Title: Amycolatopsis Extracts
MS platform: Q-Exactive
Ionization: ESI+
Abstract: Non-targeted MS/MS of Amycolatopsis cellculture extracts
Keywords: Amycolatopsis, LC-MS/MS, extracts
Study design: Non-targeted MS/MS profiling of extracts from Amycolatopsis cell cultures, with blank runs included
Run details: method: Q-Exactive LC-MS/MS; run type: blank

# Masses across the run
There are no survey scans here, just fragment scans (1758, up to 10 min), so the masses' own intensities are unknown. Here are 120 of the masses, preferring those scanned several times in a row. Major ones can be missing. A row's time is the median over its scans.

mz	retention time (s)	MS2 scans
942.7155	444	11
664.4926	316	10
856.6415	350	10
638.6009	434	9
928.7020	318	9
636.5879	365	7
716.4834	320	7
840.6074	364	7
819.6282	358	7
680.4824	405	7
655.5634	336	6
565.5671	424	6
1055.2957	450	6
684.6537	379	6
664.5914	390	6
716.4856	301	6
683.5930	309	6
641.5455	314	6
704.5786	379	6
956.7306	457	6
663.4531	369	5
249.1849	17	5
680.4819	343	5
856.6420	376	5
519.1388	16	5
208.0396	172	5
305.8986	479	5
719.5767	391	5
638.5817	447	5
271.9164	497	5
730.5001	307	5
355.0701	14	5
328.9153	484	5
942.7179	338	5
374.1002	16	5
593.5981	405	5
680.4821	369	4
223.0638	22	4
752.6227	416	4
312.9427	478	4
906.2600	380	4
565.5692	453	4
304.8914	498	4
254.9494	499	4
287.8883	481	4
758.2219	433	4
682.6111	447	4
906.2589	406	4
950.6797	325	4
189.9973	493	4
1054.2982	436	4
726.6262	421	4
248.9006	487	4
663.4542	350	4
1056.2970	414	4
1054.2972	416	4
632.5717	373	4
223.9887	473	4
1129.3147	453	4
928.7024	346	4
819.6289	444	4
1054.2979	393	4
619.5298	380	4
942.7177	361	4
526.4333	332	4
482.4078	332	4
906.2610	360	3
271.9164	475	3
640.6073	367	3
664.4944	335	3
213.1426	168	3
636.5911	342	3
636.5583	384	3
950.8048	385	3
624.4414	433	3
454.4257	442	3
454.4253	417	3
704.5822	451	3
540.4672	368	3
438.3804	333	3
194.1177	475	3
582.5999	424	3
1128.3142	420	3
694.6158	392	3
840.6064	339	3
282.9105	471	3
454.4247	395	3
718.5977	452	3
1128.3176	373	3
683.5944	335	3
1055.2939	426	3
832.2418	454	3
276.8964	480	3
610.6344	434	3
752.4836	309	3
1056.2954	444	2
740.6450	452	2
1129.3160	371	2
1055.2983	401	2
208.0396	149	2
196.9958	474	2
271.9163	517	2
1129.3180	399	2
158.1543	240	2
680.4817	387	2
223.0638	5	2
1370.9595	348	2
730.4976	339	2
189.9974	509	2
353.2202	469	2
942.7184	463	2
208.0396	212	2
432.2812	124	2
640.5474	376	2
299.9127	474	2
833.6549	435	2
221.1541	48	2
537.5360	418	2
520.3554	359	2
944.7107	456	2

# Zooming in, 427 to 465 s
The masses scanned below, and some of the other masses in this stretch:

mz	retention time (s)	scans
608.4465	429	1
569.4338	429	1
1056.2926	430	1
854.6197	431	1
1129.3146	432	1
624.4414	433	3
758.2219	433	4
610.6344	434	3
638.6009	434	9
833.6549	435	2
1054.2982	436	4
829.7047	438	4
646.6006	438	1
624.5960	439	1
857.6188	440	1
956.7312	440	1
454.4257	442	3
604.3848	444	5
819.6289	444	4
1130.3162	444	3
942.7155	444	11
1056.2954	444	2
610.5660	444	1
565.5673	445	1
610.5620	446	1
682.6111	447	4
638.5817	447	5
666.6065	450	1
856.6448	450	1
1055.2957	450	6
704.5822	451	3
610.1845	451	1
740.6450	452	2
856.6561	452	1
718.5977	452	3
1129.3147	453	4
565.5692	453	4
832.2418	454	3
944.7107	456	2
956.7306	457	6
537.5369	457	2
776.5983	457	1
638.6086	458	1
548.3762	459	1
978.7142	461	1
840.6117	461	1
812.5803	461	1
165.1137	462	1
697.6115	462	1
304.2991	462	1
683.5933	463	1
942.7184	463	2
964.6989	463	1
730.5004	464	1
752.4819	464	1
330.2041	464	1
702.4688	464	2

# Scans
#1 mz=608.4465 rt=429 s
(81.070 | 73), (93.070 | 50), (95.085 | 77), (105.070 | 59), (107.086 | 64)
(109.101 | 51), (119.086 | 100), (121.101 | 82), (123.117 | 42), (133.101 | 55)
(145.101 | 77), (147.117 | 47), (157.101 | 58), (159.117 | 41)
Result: Small ions: 159.117 C12H15+, 157.101 C12H13+, 147.117 C11H15+, 145.101 C11H13+, 133.101 C10H13+, 123.117 C9H15+, 121.101 C9H13+, 119.086 C9H11+, 109.101 C8H13+, 107.086 C8H11+, 105.070 C8H9+, 95.085 C7H11+, 93.070 C7H9+, 81.070 C6H9+. Candidate ion formulas, none certain: C42H58NO2+, score 0.28. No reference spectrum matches.

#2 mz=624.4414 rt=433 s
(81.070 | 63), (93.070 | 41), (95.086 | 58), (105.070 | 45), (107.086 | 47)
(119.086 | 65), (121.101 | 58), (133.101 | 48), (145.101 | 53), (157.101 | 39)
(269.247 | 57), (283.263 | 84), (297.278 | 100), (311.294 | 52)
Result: Best ion formula, uncertain: C42H58NO3+.
Assigned peaks: 311.294: C20H39O2+; 297.278: C19H37O2+; 283.263: C18H35O2+; 269.247: C17H33O2+; 157.101: C12H13+; 145.101: C11H13+; 133.101: C10H13+; 121.101: C9H13+; 119.086: C9H11+; 107.086: C8H11+; 105.070: C8H9+; 95.086: C7H11+; 93.070: C7H9+; 81.070: C6H9+

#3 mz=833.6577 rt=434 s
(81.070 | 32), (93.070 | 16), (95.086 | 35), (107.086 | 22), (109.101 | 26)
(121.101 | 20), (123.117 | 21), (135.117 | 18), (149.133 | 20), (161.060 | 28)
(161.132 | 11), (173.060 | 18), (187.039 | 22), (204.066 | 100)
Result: Small ions: 161.132 C12H17+, 149.133 C11H17+, 135.117 C10H15+, 123.117 C9H15+, 121.101 C9H13+, 109.101 C8H13+, 107.086 C8H11+, 95.086 C7H11+, 93.070 C7H9+, 81.070 C6H9+. No formula scored well. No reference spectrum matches.

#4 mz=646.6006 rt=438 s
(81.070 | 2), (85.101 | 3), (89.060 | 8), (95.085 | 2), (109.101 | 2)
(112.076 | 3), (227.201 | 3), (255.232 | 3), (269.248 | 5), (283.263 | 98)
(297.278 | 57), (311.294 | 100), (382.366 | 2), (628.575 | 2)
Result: Candidate ion formulas, none certain: C38H80NO6+, score 0.67. Top candidate: [M+NH4]+ of C38H76O6. Assuming C38H80NO6+: assigned ions: 311.294 C20H39O2+, 297.278 C19H37O2+, 283.263 C18H35O2+, 269.248 C17H33O2+. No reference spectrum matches.

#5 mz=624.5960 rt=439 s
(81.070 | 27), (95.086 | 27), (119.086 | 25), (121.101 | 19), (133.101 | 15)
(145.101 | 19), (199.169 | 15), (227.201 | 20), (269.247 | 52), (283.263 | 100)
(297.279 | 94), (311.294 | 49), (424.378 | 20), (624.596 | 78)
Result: Candidate ion formulas, none certain: C39H78NO4+, score 0.68. Assuming C39H78NO4+: fragment formulas: 424.378 C26H50NO3+, 311.294 C20H39O2+, 297.279 C19H37O2+, 283.263 C18H35O2+, 269.247 C17H33O2+, 227.201 C14H27O2+, 199.169 C12H23O2+, 145.101 C11H13+, 133.101 C10H13+, 121.101 C9H13+, 119.086 C9H11+, 95.086 C7H11+, 81.070 C6H9+. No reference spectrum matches.

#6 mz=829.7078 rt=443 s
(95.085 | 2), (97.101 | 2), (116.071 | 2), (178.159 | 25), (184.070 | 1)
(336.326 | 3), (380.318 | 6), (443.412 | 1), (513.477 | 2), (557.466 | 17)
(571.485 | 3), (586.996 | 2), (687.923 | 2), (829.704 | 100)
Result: Small ions: 116.071 C5H10NO2+, 97.101 C7H13+, 95.085 C7H11+. No formula scored well. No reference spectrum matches.

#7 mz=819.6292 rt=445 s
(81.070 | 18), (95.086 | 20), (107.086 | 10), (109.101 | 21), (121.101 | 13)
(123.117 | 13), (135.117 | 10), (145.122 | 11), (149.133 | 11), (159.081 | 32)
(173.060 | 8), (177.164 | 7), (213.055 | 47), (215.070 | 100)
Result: Best ion formula, uncertain: C56H83O4+.
Assigned peaks: 215.070: C13H11O3+; 213.055: C13H9O3+; 177.164: C13H21+; 173.060: C11H9O2+; 159.081: C11H11O+; 149.133: C11H17+; 145.122: C8H17O2+; 135.117: C10H15+; 123.117: C9H15+; 121.101: C9H13+; 109.101: C8H13+; 107.086: C8H11+; 95.086: C7H11+; 81.070: C6H9+

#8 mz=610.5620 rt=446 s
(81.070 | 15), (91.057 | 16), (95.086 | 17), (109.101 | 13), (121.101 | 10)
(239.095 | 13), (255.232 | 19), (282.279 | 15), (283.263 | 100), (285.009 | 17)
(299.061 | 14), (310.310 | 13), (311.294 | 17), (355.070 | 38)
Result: Small ions: 121.101 C9H13+, 109.101 C8H13+, 95.086 C7H11+, 81.070 C6H9+. No formula scored well. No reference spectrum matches.

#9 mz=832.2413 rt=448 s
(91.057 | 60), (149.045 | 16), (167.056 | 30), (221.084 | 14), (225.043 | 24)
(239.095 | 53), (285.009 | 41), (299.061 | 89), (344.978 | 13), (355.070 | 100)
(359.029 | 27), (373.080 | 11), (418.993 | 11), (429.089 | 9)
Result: Likely siloxane background ion.

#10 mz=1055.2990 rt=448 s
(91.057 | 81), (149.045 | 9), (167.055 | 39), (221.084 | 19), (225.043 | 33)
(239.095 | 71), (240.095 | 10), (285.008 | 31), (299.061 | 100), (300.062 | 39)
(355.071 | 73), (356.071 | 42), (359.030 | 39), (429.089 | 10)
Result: Likely siloxane background ion.

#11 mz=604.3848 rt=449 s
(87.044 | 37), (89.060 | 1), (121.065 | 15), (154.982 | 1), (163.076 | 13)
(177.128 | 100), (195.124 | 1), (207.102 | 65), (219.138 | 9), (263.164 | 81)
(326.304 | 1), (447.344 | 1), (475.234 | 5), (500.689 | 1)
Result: Likely Cc1cc(CCC(=O)OCCOCCOCCOC(=O)CCc2cc(C)c(O)c(C(C)(C)C)c2)cc(C(C)(C)C)c1O (C34H50O8, [M+NH4]+). Class: Benzene and substituted derivatives.
Candidates for C34H50O8 [M+NH4]+, with the chance of each: Cc1cc(CCC(=O)OCCOCCOCCOC(=O)CCc2cc(C)c(O)c(C(C)(C)C)c2)cc(C(C)(C)C)c1O: 85%; something else: 15%
Assigned peaks: 475.234: C26H35O8+ loss of C8H19N; 263.164: C16H23O3+ (piece *CCOC(=O)CCc1cc(C)c(O)c(C(C)(C)C)c1); 219.138: C14H19O2+ (piece *C(=O)CCc1cc(C)c(O)c(C(C)(C)C)c1); 207.102: C12H15O3+; 177.128: C12H17O+ (piece *Cc1cc(C)c(O)c(C(C)(C)C)c1); 163.076: C10H11O2+; 121.065: C8H9O+; 87.044: C4H7O2+

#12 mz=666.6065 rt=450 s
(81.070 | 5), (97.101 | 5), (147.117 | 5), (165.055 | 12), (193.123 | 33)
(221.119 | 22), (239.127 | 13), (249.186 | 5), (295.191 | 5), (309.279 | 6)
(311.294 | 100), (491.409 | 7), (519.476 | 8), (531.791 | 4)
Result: Likely formula C41H76O5 ([M+NH4]+, ion C41H80NO5+). Class: Glycerolipids.
Assigned peaks: 519.476: C34H63O3+ loss of C7H17NO2; 311.294: C20H39O2+; 309.279: C20H37O2+; 295.191: C17H27O4+; 249.186: C16H25O2+; 239.127: C13H19O4+; 221.119: C13H17O3+; 193.123: C12H17O2+; 165.055: C9H9O3+; 147.117: C11H15+; 97.101: C7H13+; 81.070: C6H9+

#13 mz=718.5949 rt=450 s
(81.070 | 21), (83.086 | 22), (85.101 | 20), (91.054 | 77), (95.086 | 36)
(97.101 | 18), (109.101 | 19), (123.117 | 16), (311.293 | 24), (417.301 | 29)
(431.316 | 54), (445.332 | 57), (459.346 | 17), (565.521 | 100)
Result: [M+NH4]+ of C44H76O6; a weak lead is (2-hexadecanoyloxy-3-octadecanoyloxypropyl) benzoate, CCCCCCCCCCCCCCCCCC(=O)OCC(COC(=O)c1ccccc1)OC(=O)CCCCCCCCCCCCCCC or something close to it. Class: Glycerolipids.
Assigned peaks: 565.521: C36H69O4+ loss of C8H11NO2; 459.346: C29H47O4+; 445.332: C28H45O4+; 431.316: C27H43O4+; 417.301: C26H41O4+; 311.293: C20H39O2+; 123.117: C9H15+; 109.101: C8H13+; 97.101: C7H13+; 95.086: C7H11+; 91.054: C7H7+; 85.101: C6H13+; 83.086: C6H11+; 81.070: C6H9+

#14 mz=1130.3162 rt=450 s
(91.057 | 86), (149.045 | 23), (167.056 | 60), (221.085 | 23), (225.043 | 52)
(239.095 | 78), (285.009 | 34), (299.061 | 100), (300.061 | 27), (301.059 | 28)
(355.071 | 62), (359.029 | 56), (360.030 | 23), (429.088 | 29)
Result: Likely siloxane background ion.

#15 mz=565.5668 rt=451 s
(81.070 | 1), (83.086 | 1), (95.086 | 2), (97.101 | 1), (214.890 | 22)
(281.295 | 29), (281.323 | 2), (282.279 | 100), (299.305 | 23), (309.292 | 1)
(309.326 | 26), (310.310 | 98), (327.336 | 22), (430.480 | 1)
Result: [M+H]+ of C36H72N2O2; probably N-[2-(hexadecanoylamino)ethyl]octadecanamide, CCCCCCCCCCCCCCCCCC(=O)NCCNC(=O)CCCCCCCCCCCCCCC or a near isomer. Class: Fatty Acyls.
Assigned peaks: 327.336: C20H43N2O+; 310.310: C20H40NO+; 309.326: C20H41N2+; 299.305: C18H39N2O+; 282.279: C18H36NO+; 281.295: C18H37N2+

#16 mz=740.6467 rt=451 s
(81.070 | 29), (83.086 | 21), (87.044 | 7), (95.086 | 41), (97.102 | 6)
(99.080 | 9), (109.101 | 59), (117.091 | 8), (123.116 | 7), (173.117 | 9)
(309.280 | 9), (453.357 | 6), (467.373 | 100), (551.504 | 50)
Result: Best ion formula, uncertain: C44H86NO7+.
Assigned peaks: 551.504: C35H67O4+ loss of C9H19NO3; 467.373: C28H51O5+; 453.357: C27H49O5+; 309.280: C20H37O2+; 173.117: C9H17O3+; 123.116: C9H15+; 117.091: C6H13O2+; 109.101: C8H13+; 99.080: C6H11O+; 97.102: C7H13+; 95.086: C7H11+; 87.044: C4H7O2+; 83.086: C6H11+; 81.070: C6H9+

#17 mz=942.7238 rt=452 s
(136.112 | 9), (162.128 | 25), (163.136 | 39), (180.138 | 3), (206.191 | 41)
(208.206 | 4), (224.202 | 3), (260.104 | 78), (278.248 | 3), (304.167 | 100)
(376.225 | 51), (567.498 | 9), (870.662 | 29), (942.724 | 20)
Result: Small ions: 162.128 C11H16N+, 136.112 C9H14N+. No formula scored well. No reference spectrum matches.

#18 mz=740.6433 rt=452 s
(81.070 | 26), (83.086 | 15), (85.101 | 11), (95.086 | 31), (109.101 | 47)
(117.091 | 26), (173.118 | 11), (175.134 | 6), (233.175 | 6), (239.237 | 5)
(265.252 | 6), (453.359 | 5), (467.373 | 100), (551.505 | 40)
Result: Best ion formula, uncertain: C44H86NO7+.
Assigned peaks: 551.505: C35H67O4+ loss of C9H19NO3; 467.373: C28H51O5+; 453.359: C27H49O5+; 265.252: C18H33O+; 239.237: C16H31O+; 233.175: C12H25O4+; 175.134: C9H19O3+; 173.118: C9H17O3+; 117.091: C6H13O2+; 109.101: C8H13+; 95.086: C7H11+; 85.101: C6H13+; 83.086: C6H11+; 81.070: C6H9+

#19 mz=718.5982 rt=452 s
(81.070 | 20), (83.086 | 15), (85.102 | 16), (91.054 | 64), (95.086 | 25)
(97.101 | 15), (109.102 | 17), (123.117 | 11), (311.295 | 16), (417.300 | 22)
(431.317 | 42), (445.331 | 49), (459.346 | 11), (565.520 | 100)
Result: [M+NH4]+ of C44H76O6; a weak lead is (2-hexadecanoyloxy-3-octadecanoyloxypropyl) benzoate, CCCCCCCCCCCCCCCCCC(=O)OCC(COC(=O)c1ccccc1)OC(=O)CCCCCCCCCCCCCCC or something close to it. Class: Glycerolipids.
Assigned peaks: 565.520: C36H69O4+ loss of C8H11NO2; 459.346: C29H47O4+; 445.331: C28H45O4+; 431.317: C27H43O4+; 417.300: C26H41O4+; 311.295: C20H39O2+; 123.117: C9H15+; 109.102: C8H13+; 97.101: C7H13+; 95.086: C7H11+; 91.054: C7H7+; 85.102: C6H13+; 83.086: C6H11+; 81.070: C6H9+

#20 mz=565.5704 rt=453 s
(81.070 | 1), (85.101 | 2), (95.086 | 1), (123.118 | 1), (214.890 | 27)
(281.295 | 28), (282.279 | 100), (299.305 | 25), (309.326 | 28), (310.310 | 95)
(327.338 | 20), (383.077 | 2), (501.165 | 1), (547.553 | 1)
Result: [M+H]+ of C36H72N2O2; probably N-[2-(hexadecanoylamino)ethyl]octadecanamide, CCCCCCCCCCCCCCCCCC(=O)NCCNC(=O)CCCCCCCCCCCCCCC or a near isomer. Class: Fatty Acyls.
Assigned peaks: 327.338: C20H43N2O+; 310.310: C20H40NO+; 309.326: C20H41N2+; 299.305: C18H39N2O+; 282.279: C18H36NO+; 281.295: C18H37N2+

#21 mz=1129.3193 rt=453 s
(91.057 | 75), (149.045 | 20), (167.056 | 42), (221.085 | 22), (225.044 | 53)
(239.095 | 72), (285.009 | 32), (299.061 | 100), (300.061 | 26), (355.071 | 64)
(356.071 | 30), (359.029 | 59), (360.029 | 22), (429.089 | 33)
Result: Likely siloxane background ion.

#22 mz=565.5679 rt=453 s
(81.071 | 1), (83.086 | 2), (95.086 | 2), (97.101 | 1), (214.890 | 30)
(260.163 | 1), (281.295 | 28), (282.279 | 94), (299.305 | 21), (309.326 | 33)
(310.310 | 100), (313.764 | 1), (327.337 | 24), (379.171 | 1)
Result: [M+H]+ of C36H72N2O2; probably N-[2-(hexadecanoylamino)ethyl]octadecanamide, CCCCCCCCCCCCCCCCCC(=O)NCCNC(=O)CCCCCCCCCCCCCCC or a near isomer. Class: Fatty Acyls.
Assigned peaks: 327.337: C20H43N2O+; 310.310: C20H40NO+; 309.326: C20H41N2+; 299.305: C18H39N2O+; 282.279: C18H36NO+; 281.295: C18H37N2+

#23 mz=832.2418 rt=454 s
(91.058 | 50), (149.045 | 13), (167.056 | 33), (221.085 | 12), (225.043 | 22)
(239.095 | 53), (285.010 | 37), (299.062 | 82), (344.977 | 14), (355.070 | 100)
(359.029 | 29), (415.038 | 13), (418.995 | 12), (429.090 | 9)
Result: Likely siloxane background ion.

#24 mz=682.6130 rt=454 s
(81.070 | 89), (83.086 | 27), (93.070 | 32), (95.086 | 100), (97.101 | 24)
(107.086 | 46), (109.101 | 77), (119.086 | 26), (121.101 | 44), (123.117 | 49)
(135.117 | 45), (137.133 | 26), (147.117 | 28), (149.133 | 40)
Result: Candidate ion formulas, none certain: C45H80NO3+, score 0.63. Top candidate: [M+NH4]+ of C45H76O3. Assuming C45H80NO3+: fragments: 149.133 C11H17+, 147.117 C11H15+, 137.133 C10H17+, 135.117 C10H15+, 123.117 C9H15+, 121.101 C9H13+, 119.086 C9H11+, 109.101 C8H13+, 107.086 C8H11+, 97.101 C7H13+, 95.086 C7H11+, 93.070 C7H9+, 83.086 C6H11+, 81.070 C6H9+. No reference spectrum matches.

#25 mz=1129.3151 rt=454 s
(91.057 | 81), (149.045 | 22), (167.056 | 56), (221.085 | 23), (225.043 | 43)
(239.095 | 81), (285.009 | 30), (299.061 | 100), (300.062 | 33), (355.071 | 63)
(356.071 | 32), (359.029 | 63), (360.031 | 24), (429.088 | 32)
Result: Likely siloxane background ion.

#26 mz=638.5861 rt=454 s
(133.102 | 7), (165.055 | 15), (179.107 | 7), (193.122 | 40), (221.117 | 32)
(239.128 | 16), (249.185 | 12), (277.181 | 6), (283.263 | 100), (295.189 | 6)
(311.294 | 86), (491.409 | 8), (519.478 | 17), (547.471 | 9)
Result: Best ion formula, uncertain: C43H76NO2+. A better scan would help confirm this.
Assigned peaks: 519.478: C37H61N+•; 311.294: C20H39O2+; 283.263: C18H35O2+; 249.185: C16H25O2+; 193.122: C12H17O2+; 179.107: C11H15O2+; 133.102: C10H13+

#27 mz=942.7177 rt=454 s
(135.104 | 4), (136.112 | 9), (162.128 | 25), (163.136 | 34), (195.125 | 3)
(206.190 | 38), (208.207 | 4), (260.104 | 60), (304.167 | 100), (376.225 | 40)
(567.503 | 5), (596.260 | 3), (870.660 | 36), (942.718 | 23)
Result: Small ions: 162.128 C11H16N+, 136.112 C9H14N+. No formula scored well. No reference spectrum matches.

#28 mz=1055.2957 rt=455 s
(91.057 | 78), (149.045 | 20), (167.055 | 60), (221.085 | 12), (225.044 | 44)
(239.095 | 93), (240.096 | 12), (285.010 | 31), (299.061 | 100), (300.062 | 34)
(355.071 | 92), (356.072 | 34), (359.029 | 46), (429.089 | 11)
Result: Likely siloxane background ion.

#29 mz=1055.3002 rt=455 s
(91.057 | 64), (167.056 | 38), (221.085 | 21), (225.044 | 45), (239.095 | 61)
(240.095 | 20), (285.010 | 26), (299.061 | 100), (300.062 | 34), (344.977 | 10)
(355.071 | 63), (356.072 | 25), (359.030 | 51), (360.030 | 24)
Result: Likely siloxane background ion.

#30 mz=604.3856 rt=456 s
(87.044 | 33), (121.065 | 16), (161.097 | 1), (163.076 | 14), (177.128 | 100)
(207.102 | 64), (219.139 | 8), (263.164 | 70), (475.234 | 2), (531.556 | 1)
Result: Likely Cc1cc(CCC(=O)OCCOCCOCCOC(=O)CCc2cc(C)c(O)c(C(C)(C)C)c2)cc(C(C)(C)C)c1O (C34H50O8, [M+NH4]+). Class: Benzene and substituted derivatives.
Candidates for C34H50O8 [M+NH4]+, with the chance of each: Cc1cc(CCC(=O)OCCOCCOCCOC(=O)CCc2cc(C)c(O)c(C(C)(C)C)c2)cc(C(C)(C)C)c1O: 85%; something else: 15%
Assigned peaks: 263.164: C16H23O3+ (piece *CCOC(=O)CCc1cc(C)c(O)c(C(C)(C)C)c1); 219.139: C14H19O2+ (piece *C(=O)CCc1cc(C)c(O)c(C(C)(C)C)c1); 207.102: C12H15O3+; 177.128: C12H17O+ (piece *Cc1cc(C)c(O)c(C(C)(C)C)c1); 163.076: C10H11O2+; 121.065: C8H9O+; 87.044: C4H7O2+

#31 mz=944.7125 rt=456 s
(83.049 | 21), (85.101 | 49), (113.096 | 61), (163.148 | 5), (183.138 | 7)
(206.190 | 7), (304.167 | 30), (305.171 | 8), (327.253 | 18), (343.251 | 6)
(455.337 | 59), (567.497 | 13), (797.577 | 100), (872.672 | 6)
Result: Best ion formula, uncertain: C52H98NO13+.
Candidates for C52H94O13 [M+NH4]+, with the chance of each: CCCCCCC(=O)OCC(COCC(COC(=O)CCCCCC)(COC(=O)CCCCCC)COC(=O)CCCCCC)(COC(=O)CCCCCC)COC(=O)CCCCCC: 13%; something else: 87%
Assigned peaks: 797.577: C45H81O11+ loss of C7H17NO2; 567.497: C35H67O5+; 455.337: C26H47O6+; 327.253: C19H35O4+; 304.167: C18H24O4+•; 206.190: C14H24N+; 183.138: C11H19O2+; 163.148: C12H19+; 113.096: C7H13O+; 85.101: C6H13+; 83.049: C5H7O+

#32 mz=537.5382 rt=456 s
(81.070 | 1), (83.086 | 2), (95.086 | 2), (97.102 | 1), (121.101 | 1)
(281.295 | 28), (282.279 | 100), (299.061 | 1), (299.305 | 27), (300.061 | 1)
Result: [M+H]+ of C34H68N2O2; probably N-[2-(hexadecanoylamino)ethyl]hexadecanamide, CCCCCCCCCCCCCCCC(=O)NCCNC(=O)CCCCCCCCCCCCCCC or a near isomer. Class: Fatty Acyls.
Assigned peaks: 299.305: C18H39N2O+; 282.279: C18H36NO+; 281.295: C18H37N2+

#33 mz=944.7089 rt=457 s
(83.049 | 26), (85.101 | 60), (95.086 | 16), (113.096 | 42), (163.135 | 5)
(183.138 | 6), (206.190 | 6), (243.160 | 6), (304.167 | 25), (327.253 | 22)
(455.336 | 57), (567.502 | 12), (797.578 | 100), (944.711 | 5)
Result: Best ion formula, uncertain: C52H98NO13+.
Candidates for C52H94O13 [M+NH4]+, with the chance of each: CCCCCCC(=O)OCC(COCC(COC(=O)CCCCCC)(COC(=O)CCCCCC)COC(=O)CCCCCC)(COC(=O)CCCCCC)COC(=O)CCCCCC: 13%; something else: 87%
Assigned peaks: 944.711: precursor; 797.578: C45H81O11+ loss of C7H17NO2; 567.502: C35H67O5+; 455.336: C26H47O6+; 327.253: C19H35O4+; 304.167: C18H24O4+•; 243.160: C13H23O4+; 206.190: C14H24N+; 183.138: C11H19O2+; 113.096: C7H13O+; 95.086: C7H11+; 85.101: C6H13+; 83.049: C5H7O+

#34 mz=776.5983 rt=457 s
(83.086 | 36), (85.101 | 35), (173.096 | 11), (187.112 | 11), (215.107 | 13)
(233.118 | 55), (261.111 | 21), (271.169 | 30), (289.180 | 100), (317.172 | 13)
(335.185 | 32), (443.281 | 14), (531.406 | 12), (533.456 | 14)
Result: Small ions: 85.101 C6H13+, 83.086 C6H11+. No formula scored well. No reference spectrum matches.

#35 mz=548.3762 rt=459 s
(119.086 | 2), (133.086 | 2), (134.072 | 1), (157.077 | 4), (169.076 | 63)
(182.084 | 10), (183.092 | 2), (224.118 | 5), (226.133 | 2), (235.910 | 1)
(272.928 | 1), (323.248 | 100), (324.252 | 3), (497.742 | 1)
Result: Best ion formula, uncertain: C36H46N5+.
Assigned peaks: 323.248: C22H31N2+; 224.118: C14H14N3+; 182.084: C12H10N2+•; 169.076: C11H9N2+; 157.077: C10H9N2+

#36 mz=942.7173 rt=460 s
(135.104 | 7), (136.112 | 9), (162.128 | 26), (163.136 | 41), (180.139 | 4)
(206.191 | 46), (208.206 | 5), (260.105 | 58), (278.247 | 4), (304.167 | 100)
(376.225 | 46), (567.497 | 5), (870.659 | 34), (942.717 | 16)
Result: Small ions: 162.128 C11H16N+, 136.112 C9H14N+. No formula scored well. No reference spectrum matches.

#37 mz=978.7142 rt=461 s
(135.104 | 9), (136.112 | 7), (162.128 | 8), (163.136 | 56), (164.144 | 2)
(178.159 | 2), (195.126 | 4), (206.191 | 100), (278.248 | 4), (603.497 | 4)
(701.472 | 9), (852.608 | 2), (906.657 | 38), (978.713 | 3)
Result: Small ions: 162.128 C11H16N+, 136.112 C9H14N+. No formula scored well. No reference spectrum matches.

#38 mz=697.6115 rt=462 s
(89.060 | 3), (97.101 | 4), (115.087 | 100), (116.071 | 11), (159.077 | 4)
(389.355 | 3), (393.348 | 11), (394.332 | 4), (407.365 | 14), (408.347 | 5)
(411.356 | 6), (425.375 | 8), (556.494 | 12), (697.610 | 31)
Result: Likely formula C41H80N2O6 ([M+H]+, ion C41H81N2O6+).
Candidates for C41H80N2O6 [M+H]+, with the chance of each: CCCCCCCCCCCCCCCC(O)CC(=O)OC(CCCCCCCCCCCCCCC)CC(=O)NC(CCCN)C(=O)O: 31%; CCCCCCCCCCCCCCCCCCCCCCCCCC(=O)NC(CNC1CC=CCC(O)C(O)C1O)C(O)CC(O)CC: 5%; CCCCCCCCCCCCCCCCCCCCCCCCCC(=O)NC(CNC1CCC=CC(O)C(O)C1O)C(O)CC(O)CC: 3%; something else: 61%
Assigned peaks: 697.610: precursor; 556.494: C33H66NO5+ loss of C8H15NO; 425.375: C25H49N2O3+; 411.356: C24H47N2O3+; 408.347: C25H46NO3+; 407.365: C25H47N2O2+; 393.348: C24H45N2O2+; 116.071: C5H10NO2+; 115.087: C5H11N2O+

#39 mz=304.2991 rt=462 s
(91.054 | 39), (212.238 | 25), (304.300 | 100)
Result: Benzododecinium, CCCCCCCCCCCC[N+](C)(C)Cc1ccccc1 or a close isomer (C21H38N, [M]+). Class: Benzene and substituted derivatives.
Candidates for C21H38N [M]+, with the chance of each: Benzododecinium, CCCCCCCCCCCC[N+](C)(C)Cc1ccccc1: 48%; something else: 52%
Assigned peaks: 304.300: precursor; 212.238: C14H30N+ loss of C7H8; 91.054: C7H7+

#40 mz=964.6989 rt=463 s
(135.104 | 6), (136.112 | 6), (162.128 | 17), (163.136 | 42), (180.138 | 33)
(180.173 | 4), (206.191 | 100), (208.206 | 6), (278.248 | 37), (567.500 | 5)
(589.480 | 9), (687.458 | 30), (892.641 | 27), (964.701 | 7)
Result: Small ions: 162.128 C11H16N+, 136.112 C9H14N+. No formula scored well. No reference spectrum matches.

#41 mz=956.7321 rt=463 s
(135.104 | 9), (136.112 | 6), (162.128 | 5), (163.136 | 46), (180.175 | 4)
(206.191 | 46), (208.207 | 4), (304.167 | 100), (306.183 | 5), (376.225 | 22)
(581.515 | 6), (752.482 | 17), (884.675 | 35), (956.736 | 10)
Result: Small ions: 162.128 C11H16N+, 136.112 C9H14N+. No formula scored well. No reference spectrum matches.

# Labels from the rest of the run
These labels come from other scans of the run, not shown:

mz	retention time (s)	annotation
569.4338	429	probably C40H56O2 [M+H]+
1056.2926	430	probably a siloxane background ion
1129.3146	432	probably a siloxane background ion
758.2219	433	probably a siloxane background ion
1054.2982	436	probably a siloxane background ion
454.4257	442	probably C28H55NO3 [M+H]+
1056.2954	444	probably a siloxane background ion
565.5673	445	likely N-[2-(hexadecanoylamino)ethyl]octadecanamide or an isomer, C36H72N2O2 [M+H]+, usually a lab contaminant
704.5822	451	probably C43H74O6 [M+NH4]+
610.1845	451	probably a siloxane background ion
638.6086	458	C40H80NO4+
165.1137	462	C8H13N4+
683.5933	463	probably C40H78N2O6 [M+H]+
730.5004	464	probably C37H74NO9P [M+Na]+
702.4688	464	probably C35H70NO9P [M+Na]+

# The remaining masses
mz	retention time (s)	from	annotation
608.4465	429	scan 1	unknown
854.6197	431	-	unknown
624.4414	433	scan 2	tentatively C42H58NO3+
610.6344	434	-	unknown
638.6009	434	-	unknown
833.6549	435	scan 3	unknown
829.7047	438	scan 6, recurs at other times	unknown (perhaps background, or a peak's tail)
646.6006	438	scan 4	unknown
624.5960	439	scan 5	unknown
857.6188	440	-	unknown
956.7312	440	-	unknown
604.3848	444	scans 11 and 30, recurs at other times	likely Cc1cc(CCC(=O)OCCOCCOCCOC(=O)CCc2cc(C)c(O)c(C(C)(C)C)c2)cc(C(C)(C)C)c1O, C34H50O8 [M+NH4]+, usually a lab contaminant (perhaps background, or a peak's tail)
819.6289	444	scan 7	tentatively C56H83O4+
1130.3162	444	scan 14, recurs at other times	probably a siloxane background ion (perhaps background, or a peak's tail)
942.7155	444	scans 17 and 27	unknown
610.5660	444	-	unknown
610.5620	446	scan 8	unknown
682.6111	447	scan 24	unknown
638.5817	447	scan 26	tentatively C43H76NO2+
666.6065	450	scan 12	probably C41H76O5 [M+NH4]+
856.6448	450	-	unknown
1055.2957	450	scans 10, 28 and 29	probably a siloxane background ion
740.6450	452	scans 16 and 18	tentatively C44H86NO7+
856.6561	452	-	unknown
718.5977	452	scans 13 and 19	tentatively (2-hexadecanoyloxy-3-octadecanoyloxypropyl) benzoate or an isomer, C44H76O6 [M+NH4]+
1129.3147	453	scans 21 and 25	probably a siloxane background ion
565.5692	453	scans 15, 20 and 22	likely N-[2-(hexadecanoylamino)ethyl]octadecanamide or an isomer, C36H72N2O2 [M+H]+, usually a lab contaminant
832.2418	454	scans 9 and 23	probably a siloxane background ion
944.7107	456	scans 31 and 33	tentatively C52H98NO13+
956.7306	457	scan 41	unknown
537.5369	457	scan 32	likely N-[2-(hexadecanoylamino)ethyl]hexadecanamide or an isomer, C34H68N2O2 [M+H]+, usually a lab contaminant
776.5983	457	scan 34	unknown
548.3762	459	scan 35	tentatively C36H46N5+
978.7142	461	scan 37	unknown
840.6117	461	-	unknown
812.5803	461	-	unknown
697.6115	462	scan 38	probably C41H80N2O6 [M+H]+
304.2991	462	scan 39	Benzododecinium or an isomer, C21H38N [M]+, usually a lab contaminant
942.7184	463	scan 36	unknown
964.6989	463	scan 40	unknown
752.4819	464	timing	probably [M+2Na-H]+ of the molecule that gives 730.5004 (C37H74NO9P)
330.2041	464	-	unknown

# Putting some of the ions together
- At 464 s, 2 masses probably come from one molecule, C37H74NO9P: 730.5004 [M+Na]+ and 752.4819 [M+2Na-H]+.